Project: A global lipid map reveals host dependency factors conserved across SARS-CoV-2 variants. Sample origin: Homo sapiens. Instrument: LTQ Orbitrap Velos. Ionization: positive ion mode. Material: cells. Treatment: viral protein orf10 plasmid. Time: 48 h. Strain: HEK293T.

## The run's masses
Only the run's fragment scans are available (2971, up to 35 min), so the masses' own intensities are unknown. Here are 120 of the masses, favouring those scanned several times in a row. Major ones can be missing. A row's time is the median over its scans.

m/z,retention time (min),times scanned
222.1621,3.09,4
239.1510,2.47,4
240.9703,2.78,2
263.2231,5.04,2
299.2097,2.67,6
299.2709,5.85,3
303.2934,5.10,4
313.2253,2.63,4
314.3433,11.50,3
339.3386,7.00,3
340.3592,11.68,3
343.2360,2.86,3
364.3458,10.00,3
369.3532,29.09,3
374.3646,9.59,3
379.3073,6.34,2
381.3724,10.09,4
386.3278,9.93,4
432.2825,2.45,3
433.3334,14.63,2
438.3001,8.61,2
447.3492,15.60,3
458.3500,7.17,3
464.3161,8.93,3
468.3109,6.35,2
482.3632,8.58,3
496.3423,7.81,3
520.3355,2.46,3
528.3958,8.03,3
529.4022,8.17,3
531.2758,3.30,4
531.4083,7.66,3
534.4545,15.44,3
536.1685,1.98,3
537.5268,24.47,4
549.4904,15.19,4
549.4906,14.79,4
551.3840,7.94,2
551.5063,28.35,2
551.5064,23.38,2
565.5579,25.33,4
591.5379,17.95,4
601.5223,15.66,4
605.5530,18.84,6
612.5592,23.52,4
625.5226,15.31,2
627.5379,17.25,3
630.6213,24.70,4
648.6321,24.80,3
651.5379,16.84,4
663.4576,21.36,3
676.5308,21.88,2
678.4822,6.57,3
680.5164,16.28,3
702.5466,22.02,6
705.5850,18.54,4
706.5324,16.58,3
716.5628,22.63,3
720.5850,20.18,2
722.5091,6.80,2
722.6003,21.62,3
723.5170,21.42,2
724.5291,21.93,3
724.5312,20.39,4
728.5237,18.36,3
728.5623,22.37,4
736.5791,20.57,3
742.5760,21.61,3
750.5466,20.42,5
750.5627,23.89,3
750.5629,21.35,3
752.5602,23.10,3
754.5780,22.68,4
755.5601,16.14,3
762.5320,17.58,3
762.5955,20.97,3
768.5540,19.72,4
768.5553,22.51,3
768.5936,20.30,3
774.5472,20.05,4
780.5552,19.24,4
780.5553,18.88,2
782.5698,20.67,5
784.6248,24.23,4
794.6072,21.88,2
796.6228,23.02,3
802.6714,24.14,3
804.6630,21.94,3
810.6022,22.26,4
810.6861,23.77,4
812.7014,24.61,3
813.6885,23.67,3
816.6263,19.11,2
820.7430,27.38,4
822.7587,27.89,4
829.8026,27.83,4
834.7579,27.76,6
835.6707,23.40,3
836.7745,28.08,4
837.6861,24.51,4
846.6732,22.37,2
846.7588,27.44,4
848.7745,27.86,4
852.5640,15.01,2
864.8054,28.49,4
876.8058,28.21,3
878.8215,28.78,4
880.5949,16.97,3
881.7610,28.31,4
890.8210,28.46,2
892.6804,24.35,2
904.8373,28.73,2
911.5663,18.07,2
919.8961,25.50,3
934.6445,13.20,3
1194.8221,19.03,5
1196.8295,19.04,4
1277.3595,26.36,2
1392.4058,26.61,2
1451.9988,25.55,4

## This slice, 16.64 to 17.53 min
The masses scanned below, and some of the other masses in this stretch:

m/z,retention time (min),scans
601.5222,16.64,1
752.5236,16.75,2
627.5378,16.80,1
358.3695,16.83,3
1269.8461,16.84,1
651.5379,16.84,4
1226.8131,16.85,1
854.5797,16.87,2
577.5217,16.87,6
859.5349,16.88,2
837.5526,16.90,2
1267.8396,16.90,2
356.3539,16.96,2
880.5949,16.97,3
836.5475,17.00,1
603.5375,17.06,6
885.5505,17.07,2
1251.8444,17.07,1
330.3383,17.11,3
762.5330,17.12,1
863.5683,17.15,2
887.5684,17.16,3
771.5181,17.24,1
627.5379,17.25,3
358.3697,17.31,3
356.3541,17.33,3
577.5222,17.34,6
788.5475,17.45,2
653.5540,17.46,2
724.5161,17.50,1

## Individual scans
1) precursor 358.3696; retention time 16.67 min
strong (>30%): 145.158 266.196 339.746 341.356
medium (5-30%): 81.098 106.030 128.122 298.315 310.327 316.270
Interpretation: Ion formula probably C22H48NO2+.

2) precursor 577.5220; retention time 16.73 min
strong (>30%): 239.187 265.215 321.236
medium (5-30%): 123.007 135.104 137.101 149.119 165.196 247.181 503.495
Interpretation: Ion formula probably C37H69O4+. This scan alone may not settle the call. Some main peaks are unassigned, so the spectrum may be mixed.

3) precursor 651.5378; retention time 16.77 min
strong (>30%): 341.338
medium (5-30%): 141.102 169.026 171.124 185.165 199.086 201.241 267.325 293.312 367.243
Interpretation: Ion formula probably C43H71O4+. This scan alone may not settle the call.

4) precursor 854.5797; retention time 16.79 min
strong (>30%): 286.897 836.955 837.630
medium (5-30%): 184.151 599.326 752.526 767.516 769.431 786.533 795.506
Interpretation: Ion formula probably C43H85NO13P+. This scan alone may not settle the call. Some main peaks are unassigned, so the spectrum may be mixed.

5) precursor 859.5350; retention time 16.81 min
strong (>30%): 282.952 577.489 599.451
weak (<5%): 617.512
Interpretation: Ion formula probably C43H81NaO13P+. This scan alone may not settle the call.

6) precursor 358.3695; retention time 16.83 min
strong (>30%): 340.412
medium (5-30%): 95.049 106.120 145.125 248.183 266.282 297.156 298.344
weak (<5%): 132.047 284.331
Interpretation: Ion formula probably C22H48NO2+. Some main peaks are unassigned, so the spectrum may be mixed.

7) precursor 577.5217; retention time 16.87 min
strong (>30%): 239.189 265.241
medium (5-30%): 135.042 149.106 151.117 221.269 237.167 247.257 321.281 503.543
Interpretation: Ion formula probably C37H69O4+. This scan alone may not settle the call. Some main peaks are unassigned, so the spectrum may be mixed.

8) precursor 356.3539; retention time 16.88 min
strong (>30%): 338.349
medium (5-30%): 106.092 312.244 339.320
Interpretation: Ion formula probably C22H46NO2+. Some main peaks are unassigned, so the spectrum may be mixed.

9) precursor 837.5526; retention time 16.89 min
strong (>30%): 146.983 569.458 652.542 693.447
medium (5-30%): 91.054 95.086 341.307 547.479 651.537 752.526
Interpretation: Ion formula probably C46H79NO10P+. What was isolated is the M+1 isotope of that ion.

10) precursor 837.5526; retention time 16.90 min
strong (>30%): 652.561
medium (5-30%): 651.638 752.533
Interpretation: Tentatively the lipid PI 34:1 (C43H81O13P, [M+H]+). Another ion of the same compound would help confirm this.

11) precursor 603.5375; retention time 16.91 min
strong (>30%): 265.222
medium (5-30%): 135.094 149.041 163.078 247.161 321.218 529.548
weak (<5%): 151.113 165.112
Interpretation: Ion formula probably C39H71O4+. Some main peaks are unassigned, so the spectrum may be mixed.

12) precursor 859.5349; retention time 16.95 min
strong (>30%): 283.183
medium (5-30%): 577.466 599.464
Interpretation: Appears at about the same time as scan 10, and together they fit one molecule, C43H81O13P, as [M+H]+ there and [M+Na]+ here. That would make the ion C43H81NaO13P+.

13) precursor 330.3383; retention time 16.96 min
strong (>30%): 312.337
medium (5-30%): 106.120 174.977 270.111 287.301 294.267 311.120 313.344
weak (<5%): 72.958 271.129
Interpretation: Ion formula probably C20H44NO2+. Some main peaks are unassigned, so the spectrum may be mixed.

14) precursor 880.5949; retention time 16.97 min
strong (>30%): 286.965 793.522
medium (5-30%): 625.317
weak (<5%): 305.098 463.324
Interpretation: Ion formula probably C45H87NO13P+. This scan alone may not settle the call.

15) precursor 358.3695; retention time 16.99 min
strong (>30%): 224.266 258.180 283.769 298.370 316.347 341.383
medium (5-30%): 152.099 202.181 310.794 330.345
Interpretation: Ion formula probably C22H48NO2+. Some main peaks are unassigned, so the spectrum may be mixed.

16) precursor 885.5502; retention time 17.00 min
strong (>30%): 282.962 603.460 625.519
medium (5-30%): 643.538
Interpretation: Ion formula probably C45H83NaO13P+. This scan alone may not settle the call.

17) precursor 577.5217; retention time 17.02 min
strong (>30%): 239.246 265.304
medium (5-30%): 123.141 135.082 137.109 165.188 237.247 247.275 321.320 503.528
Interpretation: The ion is C37H69O4+. This scan alone may not settle the call. Some main peaks are unassigned, so the spectrum may be mixed.

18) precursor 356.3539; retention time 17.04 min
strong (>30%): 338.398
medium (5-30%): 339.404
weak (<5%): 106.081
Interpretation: The ion is C22H46NO2+. Some main peaks are unassigned, so the spectrum may be mixed.

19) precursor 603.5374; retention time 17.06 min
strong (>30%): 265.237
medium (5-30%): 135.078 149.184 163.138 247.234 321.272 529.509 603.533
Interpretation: The ion is C39H71O4+. This scan alone may not settle the call. Some main peaks are unassigned, so the spectrum may be mixed.

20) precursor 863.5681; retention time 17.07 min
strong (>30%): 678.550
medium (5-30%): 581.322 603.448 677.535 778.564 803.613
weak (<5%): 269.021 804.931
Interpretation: Ion formula probably C45H84O13P+. Another ion of the same compound would help confirm this.

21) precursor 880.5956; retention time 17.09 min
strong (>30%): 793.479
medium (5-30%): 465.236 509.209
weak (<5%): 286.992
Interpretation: Ion formula probably C45H87NO13P+. This scan alone may not settle the call.

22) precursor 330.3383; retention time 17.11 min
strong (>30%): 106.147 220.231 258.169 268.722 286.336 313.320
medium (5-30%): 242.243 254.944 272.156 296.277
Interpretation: Ion formula probably C20H44NO2+. Some main peaks are unassigned, so the spectrum may be mixed.

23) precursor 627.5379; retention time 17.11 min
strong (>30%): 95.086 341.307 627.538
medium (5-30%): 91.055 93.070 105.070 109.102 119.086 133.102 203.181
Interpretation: Ion formula probably C41H71O4+.
Peak assignments:
- 91.055 C7H7+
- 93.070 C7H9+
- 95.086 C7H11+
- 105.070 C8H9+
- 109.102 C8H13+
- 119.086 C9H11+
- 133.102 C10H13+
- 203.181 C15H23+
- 341.307 C21H41O3+
- 627.538 C41H71O4+ precursor

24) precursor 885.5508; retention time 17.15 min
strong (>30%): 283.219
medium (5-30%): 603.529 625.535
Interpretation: The ion is C45H83NaO13P+. This scan alone may not settle the call.

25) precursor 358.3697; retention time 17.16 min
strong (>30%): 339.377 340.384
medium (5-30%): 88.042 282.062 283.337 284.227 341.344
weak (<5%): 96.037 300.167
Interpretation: Ion formula probably C22H48NO2+. Some main peaks are unassigned, so the spectrum may be mixed.

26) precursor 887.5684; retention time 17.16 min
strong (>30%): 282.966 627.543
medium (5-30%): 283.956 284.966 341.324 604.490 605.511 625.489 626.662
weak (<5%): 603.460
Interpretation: Ion formula probably C47H84O13P+.

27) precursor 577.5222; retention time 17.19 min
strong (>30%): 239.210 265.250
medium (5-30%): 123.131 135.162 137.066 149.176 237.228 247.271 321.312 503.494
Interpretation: Ion formula probably C37H69O4+. This scan alone may not settle the call. Some main peaks are unassigned, so the spectrum may be mixed.

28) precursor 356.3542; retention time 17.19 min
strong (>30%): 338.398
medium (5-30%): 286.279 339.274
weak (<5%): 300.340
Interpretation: The ion is C22H46NO2+. Some main peaks are unassigned, so the spectrum may be mixed.

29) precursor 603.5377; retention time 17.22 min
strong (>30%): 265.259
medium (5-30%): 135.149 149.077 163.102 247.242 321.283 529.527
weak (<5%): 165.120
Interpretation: The ion is C39H71O4+. Some main peaks are unassigned, so the spectrum may be mixed.

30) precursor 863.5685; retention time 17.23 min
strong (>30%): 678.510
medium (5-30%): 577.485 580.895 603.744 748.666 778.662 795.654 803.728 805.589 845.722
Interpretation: Tentatively the lipid PI 36:2 (C45H83O13P, [M+H]+). Another ion of the same compound would help confirm this.
Peak assignments:
- 577.485 C36H65O5+
- 678.510 C40H70O8+•

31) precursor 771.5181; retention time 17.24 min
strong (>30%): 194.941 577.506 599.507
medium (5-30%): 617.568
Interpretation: Ion formula probably C40H77NaO10P+.
Peak assignments:
- 577.506 C33H69O7+
- 599.507 C39H67O4+

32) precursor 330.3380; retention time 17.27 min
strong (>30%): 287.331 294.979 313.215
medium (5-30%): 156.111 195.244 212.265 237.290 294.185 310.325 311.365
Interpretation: Ion formula probably C20H44NO2+. Some main peaks are unassigned, so the spectrum may be mixed.

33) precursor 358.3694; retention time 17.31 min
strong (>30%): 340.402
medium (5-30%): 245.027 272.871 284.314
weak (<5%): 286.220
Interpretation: Ion formula probably C22H48NO2+.

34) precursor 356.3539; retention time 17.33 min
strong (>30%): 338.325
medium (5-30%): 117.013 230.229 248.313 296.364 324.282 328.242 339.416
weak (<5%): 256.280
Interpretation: The ion is C22H46NO2+. Some main peaks are unassigned, so the spectrum may be mixed.

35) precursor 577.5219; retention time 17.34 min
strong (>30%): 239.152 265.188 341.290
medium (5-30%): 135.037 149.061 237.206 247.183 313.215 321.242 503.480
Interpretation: Ion formula probably C37H69O4+. This scan alone may not settle the call. Some main peaks are unassigned, so the spectrum may be mixed.

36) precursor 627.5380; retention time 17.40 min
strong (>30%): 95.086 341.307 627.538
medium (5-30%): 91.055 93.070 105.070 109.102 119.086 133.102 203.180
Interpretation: Ion formula probably C41H71O4+.
Peak assignments:
- 91.055 C7H7+
- 93.070 C7H9+
- 95.086 C7H11+
- 105.070 C8H9+
- 109.102 C8H13+
- 119.086 C9H11+
- 133.102 C10H13+
- 203.180 C15H23+
- 341.307 C21H41O3+
- 627.538 C41H71O4+ precursor

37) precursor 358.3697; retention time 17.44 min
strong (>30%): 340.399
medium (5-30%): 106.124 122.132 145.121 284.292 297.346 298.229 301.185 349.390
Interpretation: The ion is C22H48NO2+. This scan alone may not settle the call.

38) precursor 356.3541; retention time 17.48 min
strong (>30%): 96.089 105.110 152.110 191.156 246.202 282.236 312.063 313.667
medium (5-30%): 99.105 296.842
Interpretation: Ion formula probably C22H46NO2+. Some main peaks are unassigned, so the spectrum may be mixed.

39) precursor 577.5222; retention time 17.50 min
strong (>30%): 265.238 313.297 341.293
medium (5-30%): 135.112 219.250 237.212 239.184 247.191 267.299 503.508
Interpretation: Ion formula probably C37H69O4+. This scan alone may not settle the call. Some main peaks are unassigned, so the spectrum may be mixed.

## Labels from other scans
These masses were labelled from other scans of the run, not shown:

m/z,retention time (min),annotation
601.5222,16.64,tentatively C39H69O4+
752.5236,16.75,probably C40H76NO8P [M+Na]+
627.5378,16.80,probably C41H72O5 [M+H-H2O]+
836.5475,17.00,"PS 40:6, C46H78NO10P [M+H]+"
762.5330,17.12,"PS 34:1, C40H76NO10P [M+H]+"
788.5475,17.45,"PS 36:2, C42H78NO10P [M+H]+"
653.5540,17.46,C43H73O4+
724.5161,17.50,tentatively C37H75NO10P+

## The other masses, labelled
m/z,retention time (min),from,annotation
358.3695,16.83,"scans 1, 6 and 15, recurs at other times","tentatively C22H48NO2+ (perhaps background, or a peak's tail)"
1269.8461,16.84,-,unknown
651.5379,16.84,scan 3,tentatively C43H71O4+
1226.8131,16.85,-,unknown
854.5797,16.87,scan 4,tentatively C43H85NO13P+ (the spectrum may be mixed)
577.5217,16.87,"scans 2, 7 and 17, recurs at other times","tentatively C37H69O4+ (the spectrum may be mixed) (perhaps background, or a peak's tail)"
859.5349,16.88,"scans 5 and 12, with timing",probably [M+Na]+ of the molecule that gives 837.5526 (tentatively PI 34:1)
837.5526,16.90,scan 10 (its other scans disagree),"tentatively PI 34:1, C43H81O13P [M+H]+"
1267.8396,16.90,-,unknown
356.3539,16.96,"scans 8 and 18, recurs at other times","tentatively C22H46NO2+ (the spectrum may be mixed) (perhaps background, or a peak's tail)"
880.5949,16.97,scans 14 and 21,tentatively C45H87NO13P+
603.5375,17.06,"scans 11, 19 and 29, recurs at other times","tentatively C39H71O4+ (the spectrum may be mixed) (perhaps background, or a peak's tail)"
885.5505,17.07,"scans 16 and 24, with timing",probably [M+Na]+ of the molecule that gives 863.5683 (tentatively PI 36:2)
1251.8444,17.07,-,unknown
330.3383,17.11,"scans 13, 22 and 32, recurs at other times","tentatively C20H44NO2+ (the spectrum may be mixed) (perhaps background, or a peak's tail)"
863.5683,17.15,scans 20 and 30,"tentatively PI 36:2, C45H83O13P [M+H]+"
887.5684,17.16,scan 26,tentatively C47H84O13P+
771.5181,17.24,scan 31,tentatively C40H77NaO10P+
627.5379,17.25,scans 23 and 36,tentatively C41H71O4+
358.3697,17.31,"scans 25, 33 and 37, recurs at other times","tentatively C22H48NO2+ (the spectrum may be mixed) (perhaps background, or a peak's tail)"
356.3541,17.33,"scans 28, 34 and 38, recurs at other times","probably C22H46NO2+ (the spectrum may be mixed) (perhaps background, or a peak's tail)"
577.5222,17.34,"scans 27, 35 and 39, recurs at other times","tentatively C37H69O4+ (the spectrum may be mixed) (perhaps background, or a peak's tail)"

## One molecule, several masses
- At 16.90 min, 2 masses probably come from one molecule, tentatively PI 34:1 (C43H81O13P): 837.5526 [M+H]+ and 859.5349 [M+Na]+.
- At 17.15 min, 2 masses probably come from one molecule, tentatively PI 36:2 (C45H83O13P): 863.5683 [M+H]+ and 885.5505 [M+Na]+.